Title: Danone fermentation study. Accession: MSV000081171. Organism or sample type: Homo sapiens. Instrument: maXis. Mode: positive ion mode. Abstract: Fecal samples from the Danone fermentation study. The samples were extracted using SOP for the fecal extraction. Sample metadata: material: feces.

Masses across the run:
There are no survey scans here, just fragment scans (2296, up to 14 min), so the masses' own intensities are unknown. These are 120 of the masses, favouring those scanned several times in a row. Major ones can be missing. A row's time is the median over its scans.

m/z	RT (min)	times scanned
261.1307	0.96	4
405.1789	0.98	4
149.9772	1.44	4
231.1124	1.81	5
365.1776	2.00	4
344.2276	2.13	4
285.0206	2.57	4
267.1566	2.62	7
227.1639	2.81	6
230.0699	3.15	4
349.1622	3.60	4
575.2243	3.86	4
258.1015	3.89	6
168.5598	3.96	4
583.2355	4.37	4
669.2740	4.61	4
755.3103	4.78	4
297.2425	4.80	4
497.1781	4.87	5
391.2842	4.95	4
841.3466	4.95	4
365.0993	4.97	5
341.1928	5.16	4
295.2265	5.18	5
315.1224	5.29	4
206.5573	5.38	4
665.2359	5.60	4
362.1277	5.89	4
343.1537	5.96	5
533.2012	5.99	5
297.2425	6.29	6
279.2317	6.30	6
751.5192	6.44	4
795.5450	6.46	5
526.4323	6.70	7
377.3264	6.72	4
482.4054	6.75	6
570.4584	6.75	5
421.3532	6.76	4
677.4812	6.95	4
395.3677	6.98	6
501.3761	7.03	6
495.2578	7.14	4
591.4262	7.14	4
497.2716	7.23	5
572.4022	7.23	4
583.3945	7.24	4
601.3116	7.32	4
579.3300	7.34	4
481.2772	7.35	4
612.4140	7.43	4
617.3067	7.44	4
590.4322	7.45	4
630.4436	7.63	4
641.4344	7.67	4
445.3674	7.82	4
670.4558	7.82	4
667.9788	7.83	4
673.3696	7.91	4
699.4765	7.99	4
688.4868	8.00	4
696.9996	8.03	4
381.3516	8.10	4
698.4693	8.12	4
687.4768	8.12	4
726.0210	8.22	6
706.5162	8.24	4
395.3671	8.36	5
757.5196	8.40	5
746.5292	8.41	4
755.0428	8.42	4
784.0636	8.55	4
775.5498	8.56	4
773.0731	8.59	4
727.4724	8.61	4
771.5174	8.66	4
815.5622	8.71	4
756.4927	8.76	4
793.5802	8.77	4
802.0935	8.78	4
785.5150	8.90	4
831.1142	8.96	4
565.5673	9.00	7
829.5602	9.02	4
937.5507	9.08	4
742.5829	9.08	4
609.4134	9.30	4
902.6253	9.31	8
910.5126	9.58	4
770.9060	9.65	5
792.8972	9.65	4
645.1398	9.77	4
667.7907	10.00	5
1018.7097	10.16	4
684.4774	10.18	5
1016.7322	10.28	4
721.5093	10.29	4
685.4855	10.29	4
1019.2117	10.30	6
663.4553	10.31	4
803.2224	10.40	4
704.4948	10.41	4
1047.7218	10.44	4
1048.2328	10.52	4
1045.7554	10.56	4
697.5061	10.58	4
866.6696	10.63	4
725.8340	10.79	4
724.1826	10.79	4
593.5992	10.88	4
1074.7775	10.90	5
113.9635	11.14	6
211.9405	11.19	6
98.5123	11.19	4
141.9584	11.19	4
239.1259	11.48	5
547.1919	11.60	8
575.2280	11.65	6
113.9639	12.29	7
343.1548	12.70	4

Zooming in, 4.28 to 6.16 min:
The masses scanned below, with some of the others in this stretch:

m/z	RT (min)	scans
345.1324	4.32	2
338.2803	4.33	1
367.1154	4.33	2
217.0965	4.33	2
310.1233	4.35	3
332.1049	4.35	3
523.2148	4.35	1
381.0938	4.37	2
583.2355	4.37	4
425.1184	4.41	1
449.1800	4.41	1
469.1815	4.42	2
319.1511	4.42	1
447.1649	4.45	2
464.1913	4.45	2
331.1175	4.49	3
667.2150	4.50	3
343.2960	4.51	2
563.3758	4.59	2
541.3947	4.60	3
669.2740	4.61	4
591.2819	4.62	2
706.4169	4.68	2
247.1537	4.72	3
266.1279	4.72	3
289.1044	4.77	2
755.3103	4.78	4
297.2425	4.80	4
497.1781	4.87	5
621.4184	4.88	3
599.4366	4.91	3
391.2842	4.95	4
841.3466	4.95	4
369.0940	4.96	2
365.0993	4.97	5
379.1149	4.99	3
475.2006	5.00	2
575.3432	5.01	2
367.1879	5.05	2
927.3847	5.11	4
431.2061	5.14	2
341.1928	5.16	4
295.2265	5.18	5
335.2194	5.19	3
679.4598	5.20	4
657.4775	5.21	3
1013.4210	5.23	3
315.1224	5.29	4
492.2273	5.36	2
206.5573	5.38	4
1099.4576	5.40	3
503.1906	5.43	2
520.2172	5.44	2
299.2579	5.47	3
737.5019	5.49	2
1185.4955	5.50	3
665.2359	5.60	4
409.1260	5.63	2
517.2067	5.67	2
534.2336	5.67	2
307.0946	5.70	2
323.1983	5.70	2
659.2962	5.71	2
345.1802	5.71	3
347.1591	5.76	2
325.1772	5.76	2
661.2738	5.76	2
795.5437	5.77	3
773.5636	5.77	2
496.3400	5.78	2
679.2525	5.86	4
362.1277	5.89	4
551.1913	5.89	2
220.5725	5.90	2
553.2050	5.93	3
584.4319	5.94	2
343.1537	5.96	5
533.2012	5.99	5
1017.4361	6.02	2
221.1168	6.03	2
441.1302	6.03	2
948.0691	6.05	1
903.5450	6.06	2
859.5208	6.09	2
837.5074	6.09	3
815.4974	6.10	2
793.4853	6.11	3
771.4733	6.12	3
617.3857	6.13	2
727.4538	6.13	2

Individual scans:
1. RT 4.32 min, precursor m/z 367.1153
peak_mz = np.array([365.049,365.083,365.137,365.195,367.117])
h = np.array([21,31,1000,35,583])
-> Best ion formula, uncertain: C19H20NaO6+. A better scan would help confirm this. Much of the strong signal is not assigned to this ion.

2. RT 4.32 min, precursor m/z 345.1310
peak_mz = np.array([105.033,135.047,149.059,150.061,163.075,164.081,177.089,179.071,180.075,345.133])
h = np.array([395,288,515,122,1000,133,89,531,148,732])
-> Ion C19H21O6+, likely [M+H]+ of C19H20O6; structure open. A better scan would help confirm this. Estimated probability 0.74.
Peaks: m/z 105.033 C7H5O+; m/z 149.059 C9H9O2+ (C10H12O4 lost); m/z 163.075 C10H11O2+ (C9H10O4 lost); m/z 179.071 C10H11O3+ (C9H10O3 lost); m/z 345.133 C19H21O6+ precursor

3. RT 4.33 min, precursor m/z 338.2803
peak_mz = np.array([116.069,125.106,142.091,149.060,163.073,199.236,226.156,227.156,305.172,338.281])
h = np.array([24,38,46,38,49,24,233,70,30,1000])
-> Best ion formula, uncertain: C19H36N3O2+. A better scan would help confirm this.

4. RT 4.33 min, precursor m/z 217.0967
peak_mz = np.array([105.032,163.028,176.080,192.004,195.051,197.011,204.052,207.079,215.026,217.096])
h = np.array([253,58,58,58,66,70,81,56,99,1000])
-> Best ion formula, uncertain: C12H13N2O2+. A better scan would help confirm this.

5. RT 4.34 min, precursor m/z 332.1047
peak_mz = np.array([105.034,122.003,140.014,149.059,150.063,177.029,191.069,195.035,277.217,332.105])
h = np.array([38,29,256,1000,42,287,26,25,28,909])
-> Ion C18H19ClNO3+, likely [M+H]+ of C18H18ClNO3; structure open. A better scan would help confirm this. Estimated probability 0.73.
Peaks: m/z 149.059 C9H9O2+ (C9H10ClNO lost); m/z 332.105 C18H19ClNO3+ precursor

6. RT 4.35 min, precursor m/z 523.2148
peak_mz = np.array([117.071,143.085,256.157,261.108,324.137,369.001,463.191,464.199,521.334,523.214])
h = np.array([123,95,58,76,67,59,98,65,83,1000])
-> Best ion formula, uncertain: C24H36NaO11+. A better scan would help confirm this.

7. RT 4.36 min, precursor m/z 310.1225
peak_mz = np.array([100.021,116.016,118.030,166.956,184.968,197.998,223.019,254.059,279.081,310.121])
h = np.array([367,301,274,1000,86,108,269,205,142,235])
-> Ion C12H25NO4PS+, likely [M+H]+ of C12H24NO4PS; structure open. Estimated probability 0.81.
Peaks: m/z 100.021 C4H6NS+; m/z 116.016 C4H6NOS+ (C8H19O3P lost); m/z 166.956 C3H4O4PS+ (C9H21N lost); m/z 197.998 C4H9NO4PS+ (C8H16 lost); m/z 223.019 C7H12O4PS+ (C5H13N lost); m/z 254.059 C8H17NO4PS+ (C4H8 lost); m/z 279.081 C11H20O4PS+ (CH5N lost); m/z 310.121 C12H25NO4PS+ precursor

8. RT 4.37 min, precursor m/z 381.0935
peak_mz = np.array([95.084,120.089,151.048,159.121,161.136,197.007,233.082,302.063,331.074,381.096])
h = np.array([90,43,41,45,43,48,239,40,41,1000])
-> Best ion formula, uncertain: C19H18NaO7+. A better scan would help confirm this.

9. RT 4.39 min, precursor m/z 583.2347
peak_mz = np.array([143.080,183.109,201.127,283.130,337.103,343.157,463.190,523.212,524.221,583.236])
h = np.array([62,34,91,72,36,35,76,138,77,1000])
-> Composition C26H40NaO13+; not identified further. A better scan would help confirm this. Estimated probability 0.91.
Peaks: m/z 201.127 C14H17O+; m/z 283.130 C16H20NaO3+; m/z 523.212 C24H36NaO11+ (C2H4O2 lost); m/z 524.221 C24H37NaO11+•; m/z 583.236 C26H40NaO13+ precursor

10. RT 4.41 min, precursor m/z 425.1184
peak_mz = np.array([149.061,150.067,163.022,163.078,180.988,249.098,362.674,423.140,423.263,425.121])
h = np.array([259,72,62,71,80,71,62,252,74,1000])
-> Best ion formula, uncertain: C21H22NaO8+. A better scan would help confirm this.

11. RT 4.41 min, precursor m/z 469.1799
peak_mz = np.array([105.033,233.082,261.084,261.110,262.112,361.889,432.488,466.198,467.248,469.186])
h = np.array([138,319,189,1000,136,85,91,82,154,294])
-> Best ion formula, uncertain: C24H30NaO8+. A better scan would help confirm this. Estimated probability 0.82.
Peaks: m/z 105.033 C7H5O+; m/z 469.186 C24H30NaO8+ precursor

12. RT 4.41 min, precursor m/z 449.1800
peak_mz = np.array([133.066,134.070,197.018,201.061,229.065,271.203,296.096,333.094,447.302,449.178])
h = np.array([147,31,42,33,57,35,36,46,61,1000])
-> Best ion formula, uncertain: C21H30NaO9+. A better scan would help confirm this.

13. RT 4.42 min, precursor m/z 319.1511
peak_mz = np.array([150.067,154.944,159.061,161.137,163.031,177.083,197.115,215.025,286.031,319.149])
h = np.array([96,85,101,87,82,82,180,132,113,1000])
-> Best ion formula, uncertain: C16H24NaO5+. A better scan would help confirm this.

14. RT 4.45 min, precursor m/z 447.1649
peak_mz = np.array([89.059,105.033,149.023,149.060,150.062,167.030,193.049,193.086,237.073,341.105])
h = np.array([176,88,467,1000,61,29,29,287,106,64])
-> Best ion formula, uncertain: C23H27O9+. Estimated probability 0.90.
Peaks: m/z 89.059 C4H9O2+; m/z 105.033 C7H5O+; m/z 149.023 C8H5O3+; m/z 149.060 C9H9O2+; m/z 193.086 C11H13O3+
Chance of each structure for C23H26O9 [M+H]+: O=C(OCCOCCOCCOCCOC(=O)c1ccccc1C(=O)O)c1ccccc1 (in silico), p=0.13; O=C(OCCOCCOC(=O)c1ccccc1C(=O)OCCOCCO)c1ccccc1 (in silico), p=0.06; none of these, p=0.81

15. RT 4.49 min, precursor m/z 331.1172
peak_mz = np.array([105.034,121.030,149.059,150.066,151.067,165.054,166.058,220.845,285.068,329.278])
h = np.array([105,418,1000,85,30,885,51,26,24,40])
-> Ion C18H19O6+, likely [M+H]+ of C18H18O6; structure open. A better scan would help confirm this. Estimated probability 0.93.
Peaks: m/z 105.034 C7H5O+; m/z 149.059 C9H9O2+ (C9H10O4 lost); m/z 165.054 C9H9O3+ (C9H10O3 lost)
Chance of each structure for C18H18O6 [M+H]+: O=C(OCCOCCOC(=O)c1ccc(O)cc1)c1ccccc1 (in silico), p=0.15; O=C(OCCOCCOC(=O)c1ccccc1O)c1ccccc1 (in silico), p=0.06; none of these, p=0.79

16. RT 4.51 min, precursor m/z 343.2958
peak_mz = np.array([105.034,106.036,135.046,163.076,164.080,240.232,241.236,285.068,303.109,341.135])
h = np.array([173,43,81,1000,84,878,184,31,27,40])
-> Best ion formula, uncertain: C19H39N2O3+. A better scan would help confirm this.

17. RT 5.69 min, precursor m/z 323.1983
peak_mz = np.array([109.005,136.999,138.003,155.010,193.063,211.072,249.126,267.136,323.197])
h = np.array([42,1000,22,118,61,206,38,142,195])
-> Likely butyl 3-dibutoxyphosphorylpropanoate, CCCCOC(=O)CCP(=O)(OCCCC)OCCCC (C15H31O5P, [M+H]+). Estimated probability 0.73.
Peaks: m/z 109.005 C2H6O3P+; m/z 136.999 C3H6O4P+ (C12H26O lost); m/z 155.010 C3H8O5P+ (C12H24 lost); m/z 193.063 C7H14O4P+ (C8H18O lost); m/z 211.072 C7H16O5P+ (C8H16 lost); m/z 267.136 C11H24O5P+ (C4H8 lost); m/z 323.197 C15H32O5P+ precursor
Chance of each structure for C15H31O5P [M+H]+: butyl 3-dibutoxyphosphorylpropanoate, CCCCOC(=O)CCP(=O)(OCCCC)OCCCC, p=0.73; none of these, p=0.27

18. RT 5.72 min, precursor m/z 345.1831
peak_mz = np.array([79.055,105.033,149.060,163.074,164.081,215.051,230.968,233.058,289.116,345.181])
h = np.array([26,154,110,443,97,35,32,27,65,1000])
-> Comes out with scan 17, and together they fit one molecule, C15H31O5P, as [M+H]+ there and [M+Na]+ here. Going by this scan only: Best ion formula, uncertain: C17H22FN6O+. Estimated probability 0.58.
Peaks: m/z 79.055 C3H8FO+; m/z 105.033 C7H5O+; m/z 164.081 C8H10N3O+ (C9H12FN3 lost); m/z 233.058 C9H6FN6O+ (C8H16 lost); m/z 345.181 C17H22FN6O+ precursor
Chance of each structure for C17H21FN6O [M+H]+: Nc1nc(N2CC(F)(C3CC3)C2)c2ncn(C3C=CC(CO)C3)c2n1, p=0.38; none of these, p=0.62

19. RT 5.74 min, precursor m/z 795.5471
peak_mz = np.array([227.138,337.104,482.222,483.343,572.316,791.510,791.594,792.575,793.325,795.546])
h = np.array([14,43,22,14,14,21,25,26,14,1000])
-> Best ion formula, uncertain: C39H80NaO14+. Another ion of the same compound would help confirm this.

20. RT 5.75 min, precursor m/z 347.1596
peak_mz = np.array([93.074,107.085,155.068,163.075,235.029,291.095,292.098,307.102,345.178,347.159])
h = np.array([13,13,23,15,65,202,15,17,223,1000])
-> Best ion formula, uncertain: C14H29NaO6P+. A better scan would help confirm this.

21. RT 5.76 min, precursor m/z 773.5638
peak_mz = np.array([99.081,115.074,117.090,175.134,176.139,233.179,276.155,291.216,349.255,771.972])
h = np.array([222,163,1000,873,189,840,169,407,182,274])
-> Best ion formula, uncertain: C39H81O14+. A better scan would help confirm this.

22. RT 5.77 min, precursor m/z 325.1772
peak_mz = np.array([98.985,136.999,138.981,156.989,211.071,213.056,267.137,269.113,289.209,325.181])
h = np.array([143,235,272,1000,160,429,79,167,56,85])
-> Best ion formula, uncertain: C14H30O6P+. A better scan would help confirm this. Estimated probability 0.81.
Peaks: m/z 98.985 H4O4P+; m/z 136.999 C3H6O4P+ (C11H24O2 lost); m/z 156.989 C2H6O6P+ (C12H24 lost); m/z 267.137 C11H24O5P+ (C3H6O lost); m/z 325.181 C14H30O6P+ precursor

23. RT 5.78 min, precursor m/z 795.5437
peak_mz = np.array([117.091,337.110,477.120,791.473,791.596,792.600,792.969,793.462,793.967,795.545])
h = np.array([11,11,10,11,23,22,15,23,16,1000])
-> Best ion formula, uncertain: C39H80NaO14+. Another ion of the same compound would help confirm this.

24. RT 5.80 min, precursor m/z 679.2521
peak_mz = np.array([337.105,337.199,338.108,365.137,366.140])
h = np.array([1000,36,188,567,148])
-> Best ion formula, uncertain: C38H40NaO10+. Another ion of the same compound would help confirm this. Estimated probability 0.66.

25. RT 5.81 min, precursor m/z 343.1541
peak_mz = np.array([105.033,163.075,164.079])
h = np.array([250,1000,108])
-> Likely Di(propylene glycol) dibenzoate, CC(COCC(C)OC(=O)c1ccccc1)OC(=O)c1ccccc1 or a close isomer (C20H22O5, [M+H]+). Estimated probability 0.84.
Peaks: m/z 105.033 C7H5O+; m/z 163.075 C10H11O2+ (C10H12O3 lost)
Chance of each structure for C20H22O5 [M+H]+: Di(propylene glycol) dibenzoate, CC(COCC(C)OC(=O)c1ccccc1)OC(=O)c1ccccc1, p=0.34; 2-(2-benzoyloxypropoxy)propyl benzoate, CC(COC(=O)c1ccccc1)OCC(C)OC(=O)c1ccccc1, p=0.11; 3-(3-benzoyloxypropoxy)propyl benzoate, O=C(OCCCOCCCOC(=O)c1ccccc1)c1ccccc1, p=0.10; 2-(1-benzoyloxypropan-2-yloxy)propyl benzoate, CC(COC(=O)c1ccccc1)OC(C)COC(=O)c1ccccc1, p=0.09; none of these, p=0.36

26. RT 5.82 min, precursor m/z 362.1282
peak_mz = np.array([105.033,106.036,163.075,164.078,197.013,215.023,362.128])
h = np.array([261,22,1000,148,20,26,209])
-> Unknown.

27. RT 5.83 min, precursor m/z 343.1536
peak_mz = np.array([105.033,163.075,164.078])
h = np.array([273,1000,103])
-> Likely Di(propylene glycol) dibenzoate, CC(COCC(C)OC(=O)c1ccccc1)OC(=O)c1ccccc1 or a close isomer (C20H22O5, [M+H]+). Estimated probability 0.84.
Peaks: m/z 105.033 C7H5O+; m/z 163.075 C10H11O2+ (C10H12O3 lost)
Chance of each structure for C20H22O5 [M+H]+: Di(propylene glycol) dibenzoate, CC(COCC(C)OC(=O)c1ccccc1)OC(=O)c1ccccc1, p=0.34; 2-(2-benzoyloxypropoxy)propyl benzoate, CC(COC(=O)c1ccccc1)OCC(C)OC(=O)c1ccccc1, p=0.11; 3-(3-benzoyloxypropoxy)propyl benzoate, O=C(OCCCOCCCOC(=O)c1ccccc1)c1ccccc1, p=0.10; 2-(1-benzoyloxypropan-2-yloxy)propyl benzoate, CC(COC(=O)c1ccccc1)OC(C)COC(=O)c1ccccc1, p=0.09; none of these, p=0.36

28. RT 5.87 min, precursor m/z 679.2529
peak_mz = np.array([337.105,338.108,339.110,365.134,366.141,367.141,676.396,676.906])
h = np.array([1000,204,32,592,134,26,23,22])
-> Candidate ion formulas, none certain: C26H44N2NaO17+, score 0.09.

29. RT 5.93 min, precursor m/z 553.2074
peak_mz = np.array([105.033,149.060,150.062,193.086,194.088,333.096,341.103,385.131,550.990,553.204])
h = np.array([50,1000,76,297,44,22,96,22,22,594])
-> Tentatively bis[2-(2-benzoyloxyethoxy)ethyl] hexanedioate, O=C(CCCCC(=O)OCCOCCOC(=O)c1ccccc1)OCCOCCOC(=O)c1ccccc1 (C28H34O10, [M+Na]+). Estimated probability 0.53.
Peaks: m/z 105.033 C7H5O+; m/z 149.060 C9H9O2+; m/z 193.086 C11H13O3+; m/z 341.103 C19H17O6+; m/z 553.204 C28H34NaO10+ precursor
Chance of each structure for C28H34O10 [M+Na]+: bis[2-(2-benzoyloxyethoxy)ethyl] hexanedioate, O=C(CCCCC(=O)OCCOCCOC(=O)c1ccccc1)OCCOCCOC(=O)c1ccccc1, p=0.53; none of these, p=0.47

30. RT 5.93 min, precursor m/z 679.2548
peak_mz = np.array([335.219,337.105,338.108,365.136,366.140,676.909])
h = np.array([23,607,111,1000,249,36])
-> Candidate ion formulas, none certain: C28H43N2O17+, score 0.18.

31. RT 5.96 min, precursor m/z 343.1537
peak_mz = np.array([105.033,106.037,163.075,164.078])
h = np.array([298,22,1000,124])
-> Likely Di(propylene glycol) dibenzoate, CC(COCC(C)OC(=O)c1ccccc1)OC(=O)c1ccccc1 or a close isomer (C20H22O5, [M+H]+). Estimated probability 0.84.
Peaks: m/z 105.033 C7H5O+; m/z 163.075 C10H11O2+ (C10H12O3 lost)
Chance of each structure for C20H22O5 [M+H]+: Di(propylene glycol) dibenzoate, CC(COCC(C)OC(=O)c1ccccc1)OC(=O)c1ccccc1, p=0.34; 2-(2-benzoyloxypropoxy)propyl benzoate, CC(COC(=O)c1ccccc1)OCC(C)OC(=O)c1ccccc1, p=0.11; 3-(3-benzoyloxypropoxy)propyl benzoate, O=C(OCCCOCCCOC(=O)c1ccccc1)c1ccccc1, p=0.10; 2-(1-benzoyloxypropan-2-yloxy)propyl benzoate, CC(COC(=O)c1ccccc1)OC(C)COC(=O)c1ccccc1, p=0.09; none of these, p=0.36

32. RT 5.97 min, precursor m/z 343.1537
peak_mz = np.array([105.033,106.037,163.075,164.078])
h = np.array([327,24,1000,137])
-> Likely Di(propylene glycol) dibenzoate, CC(COCC(C)OC(=O)c1ccccc1)OC(=O)c1ccccc1 or a close isomer (C20H22O5, [M+H]+). Estimated probability 0.84. Class: Benzene and substituted derivatives.
Peaks: m/z 105.033 C7H5O+; m/z 163.075 C10H11O2+ (C10H12O3 lost)
Chance of each structure for C20H22O5 [M+H]+: Di(propylene glycol) dibenzoate, CC(COCC(C)OC(=O)c1ccccc1)OC(=O)c1ccccc1, p=0.34; 2-(2-benzoyloxypropoxy)propyl benzoate, CC(COC(=O)c1ccccc1)OCC(C)OC(=O)c1ccccc1, p=0.11; 3-(3-benzoyloxypropoxy)propyl benzoate, O=C(OCCCOCCCOC(=O)c1ccccc1)c1ccccc1, p=0.10; 2-(1-benzoyloxypropan-2-yloxy)propyl benzoate, CC(COC(=O)c1ccccc1)OC(C)COC(=O)c1ccccc1, p=0.09; none of these, p=0.36

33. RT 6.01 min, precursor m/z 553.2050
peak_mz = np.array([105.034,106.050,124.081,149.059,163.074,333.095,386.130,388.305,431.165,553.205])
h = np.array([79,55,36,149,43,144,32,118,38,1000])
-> Best ion formula, uncertain: C28H34NaO10+. A better scan would help confirm this.

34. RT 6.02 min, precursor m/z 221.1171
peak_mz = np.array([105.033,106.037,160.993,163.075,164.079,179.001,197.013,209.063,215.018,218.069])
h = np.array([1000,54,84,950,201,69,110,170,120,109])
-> Ion C13H17O3+, likely [M+H]+ of C13H16O3; structure open. Estimated probability 0.85. Class: Benzene and substituted derivatives.
Peaks: m/z 105.033 C7H5O+ (C6H12O2 lost); m/z 163.075 C10H11O2+ (C3H6O lost)

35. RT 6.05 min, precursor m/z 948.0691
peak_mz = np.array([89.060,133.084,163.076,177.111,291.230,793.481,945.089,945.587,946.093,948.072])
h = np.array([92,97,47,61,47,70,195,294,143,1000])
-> Fragments with one fitting formula: 89.060 C4H9O2+. Often a marker: 89.060 (polyethylene glycol unit); isomers are possible.

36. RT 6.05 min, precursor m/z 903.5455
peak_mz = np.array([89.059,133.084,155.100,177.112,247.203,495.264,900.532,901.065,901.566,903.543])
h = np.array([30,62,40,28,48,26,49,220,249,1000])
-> Fragments with one fitting formula: 89.059 C4H9O2+.

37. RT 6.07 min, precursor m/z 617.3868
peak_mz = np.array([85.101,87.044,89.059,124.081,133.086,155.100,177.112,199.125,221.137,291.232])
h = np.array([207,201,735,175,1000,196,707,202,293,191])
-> Fragments with one fitting formula: 89.059 C4H9O2+, 87.044 C4H7O2+, 85.101 C6H13+. Often a marker: 89.059 (polyethylene glycol unit); isomers are possible.

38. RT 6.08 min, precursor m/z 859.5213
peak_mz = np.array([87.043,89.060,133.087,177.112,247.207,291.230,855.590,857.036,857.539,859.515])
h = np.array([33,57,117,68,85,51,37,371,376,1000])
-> Fragments with one fitting formula: 133.087 C6H13O3+, 89.060 C4H9O2+. Often a marker: 133.087 (polyethylene glycol unit), 89.060 (polyethylene glycol unit); isomers are possible.

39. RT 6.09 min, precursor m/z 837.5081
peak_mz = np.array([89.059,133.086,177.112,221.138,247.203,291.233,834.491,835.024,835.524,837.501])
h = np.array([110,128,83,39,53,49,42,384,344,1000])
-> Fragments with one fitting formula: 133.086 C6H13O3+, 89.059 C4H9O2+. Often a marker: 133.086 (polyethylene glycol unit), 89.059 (polyethylene glycol unit); isomers are possible.

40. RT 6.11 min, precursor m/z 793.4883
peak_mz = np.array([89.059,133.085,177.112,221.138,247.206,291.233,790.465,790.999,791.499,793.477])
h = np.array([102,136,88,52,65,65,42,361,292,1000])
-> Fragments with one fitting formula: 89.059 C4H9O2+. Often a marker: 89.059 (polyethylene glycol unit); isomers are possible.

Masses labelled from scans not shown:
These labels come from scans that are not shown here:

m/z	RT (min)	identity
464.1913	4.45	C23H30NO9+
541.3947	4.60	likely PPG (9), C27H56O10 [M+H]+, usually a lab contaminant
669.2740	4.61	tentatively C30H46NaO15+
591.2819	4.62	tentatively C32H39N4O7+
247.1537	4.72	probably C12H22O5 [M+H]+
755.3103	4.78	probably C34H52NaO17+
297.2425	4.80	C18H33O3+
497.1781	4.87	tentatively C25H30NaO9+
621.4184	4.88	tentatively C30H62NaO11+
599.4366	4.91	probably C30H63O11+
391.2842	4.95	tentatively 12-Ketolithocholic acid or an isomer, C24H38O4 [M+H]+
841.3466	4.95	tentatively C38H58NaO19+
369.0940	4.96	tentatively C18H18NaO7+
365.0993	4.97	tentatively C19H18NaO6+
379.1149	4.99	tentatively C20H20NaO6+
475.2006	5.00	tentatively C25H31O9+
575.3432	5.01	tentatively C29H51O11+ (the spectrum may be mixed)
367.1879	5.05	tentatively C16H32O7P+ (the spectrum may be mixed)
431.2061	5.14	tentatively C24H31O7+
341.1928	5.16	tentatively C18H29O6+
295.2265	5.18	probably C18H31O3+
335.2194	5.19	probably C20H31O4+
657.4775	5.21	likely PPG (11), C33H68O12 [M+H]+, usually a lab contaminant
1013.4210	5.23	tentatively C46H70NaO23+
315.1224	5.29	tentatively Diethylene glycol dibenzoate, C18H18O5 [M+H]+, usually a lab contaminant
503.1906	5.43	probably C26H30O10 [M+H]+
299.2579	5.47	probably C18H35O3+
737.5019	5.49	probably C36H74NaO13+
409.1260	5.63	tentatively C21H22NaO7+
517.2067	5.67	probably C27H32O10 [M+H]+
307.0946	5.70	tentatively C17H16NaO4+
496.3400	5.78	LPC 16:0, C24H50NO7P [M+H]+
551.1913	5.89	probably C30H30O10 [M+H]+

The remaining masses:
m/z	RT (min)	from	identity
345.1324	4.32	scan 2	probably C19H20O6 [M+H]+
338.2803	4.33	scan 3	tentatively C19H36N3O2+
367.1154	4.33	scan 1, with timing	probably [M+Na]+ of the molecule that gives 345.1324 (C19H20O6)
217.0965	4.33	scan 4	tentatively C12H13N2O2+
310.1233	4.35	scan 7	probably C12H24NO4PS [M+H]+
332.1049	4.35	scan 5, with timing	probably C18H18ClNO3 [M+H]+, though it may just be [M+Na]+ of the molecule that gives 310.1233 (C12H24NO4PS)
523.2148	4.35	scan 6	tentatively C24H36NaO11+
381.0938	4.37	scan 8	tentatively C19H18NaO7+
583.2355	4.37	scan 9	probably C26H40NaO13+
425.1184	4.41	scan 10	tentatively C21H22NaO8+
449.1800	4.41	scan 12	tentatively C21H30NaO9+
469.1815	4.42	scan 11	tentatively C24H30NaO8+
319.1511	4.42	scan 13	tentatively C16H24NaO5+
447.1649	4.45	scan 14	tentatively C23H27O9+
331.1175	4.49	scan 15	probably C18H18O6 [M+H]+
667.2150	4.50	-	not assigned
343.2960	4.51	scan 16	tentatively C19H39N2O3+
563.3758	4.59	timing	probably [M+Na]+ of the molecule that gives 541.3947 (likely PPG (9)), usually a lab contaminant
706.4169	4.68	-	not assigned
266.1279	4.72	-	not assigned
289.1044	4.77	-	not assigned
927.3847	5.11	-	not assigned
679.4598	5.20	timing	probably [M+Na]+ of the molecule that gives 657.4775 (likely PPG (11)), usually a lab contaminant
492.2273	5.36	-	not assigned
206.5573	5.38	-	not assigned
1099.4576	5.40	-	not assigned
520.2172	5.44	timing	probably [M+NH4]+ of the molecule that gives 503.1906 (C26H30O10)
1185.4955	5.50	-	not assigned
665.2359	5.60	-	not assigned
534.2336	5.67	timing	probably [M+NH4]+ of the molecule that gives 517.2067 (C27H32O10)
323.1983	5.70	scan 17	likely butyl 3-dibutoxyphosphorylpropanoate, C15H31O5P [M+H]+, usually a lab contaminant
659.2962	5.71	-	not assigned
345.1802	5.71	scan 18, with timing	tentatively C17H22FN6O+, though it may just be [M+Na]+ of the molecule that gives 323.1983 (likely butyl 3-dibutoxyphosphorylpropanoate), usually a lab contaminant
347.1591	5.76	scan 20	tentatively C14H29NaO6P+
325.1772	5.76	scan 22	tentatively C14H30O6P+
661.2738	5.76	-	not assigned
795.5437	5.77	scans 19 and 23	tentatively C39H80NaO14+
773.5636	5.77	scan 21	tentatively C39H81O14+
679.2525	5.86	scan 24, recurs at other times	tentatively C38H40NaO10+ (perhaps background, or a peak's tail)
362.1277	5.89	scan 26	not assigned
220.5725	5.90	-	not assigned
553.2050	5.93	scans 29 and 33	tentatively bis[2-(2-benzoyloxyethoxy)ethyl] hexanedioate, C28H34O10 [M+Na]+, usually a lab contaminant
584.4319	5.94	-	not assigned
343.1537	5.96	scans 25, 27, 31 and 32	likely Di(propylene glycol) dibenzoate or an isomer, C20H22O5 [M+H]+, usually a lab contaminant
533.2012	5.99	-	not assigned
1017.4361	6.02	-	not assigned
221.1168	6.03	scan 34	probably C13H16O3 [M+H]+
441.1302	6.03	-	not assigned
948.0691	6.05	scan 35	not assigned
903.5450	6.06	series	probably an ethoxylated polymer, one of a series with steps of C2H4O
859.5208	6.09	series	probably an ethoxylated polymer, one of a series with steps of C2H4O
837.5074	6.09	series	probably an ethoxylated polymer, one of a series with steps of C2H4O
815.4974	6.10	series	probably an ethoxylated polymer, one of a series with steps of C2H4O
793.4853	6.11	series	probably an ethoxylated polymer, one of a series with steps of C2H4O
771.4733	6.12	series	probably an ethoxylated polymer, one of a series with steps of C2H4O
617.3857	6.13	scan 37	not assigned
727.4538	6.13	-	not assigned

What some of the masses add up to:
- At 4.32 min, 2 masses probably come from one molecule, C19H20O6: 345.1324 [M+H]+ and 367.1154 [M+Na]+.
- At 4.60 min, 2 masses probably come from one molecule, likely PPG (9) (C27H56O10), usually a lab contaminant: 541.3947 [M+H]+ and 563.3758 [M+Na]+.
- At 5.21 min, 2 masses probably come from one molecule, likely PPG (11) (C33H68O12), usually a lab contaminant: 657.4775 [M+H]+ and 679.4598 [M+Na]+.
- At 5.43 min, 2 masses probably come from one molecule, C26H30O10: 503.1906 [M+H]+ and 520.2172 [M+NH4]+.
- At 5.67 min, 2 masses probably come from one molecule, C27H32O10: 517.2067 [M+H]+ and 534.2336 [M+NH4]+.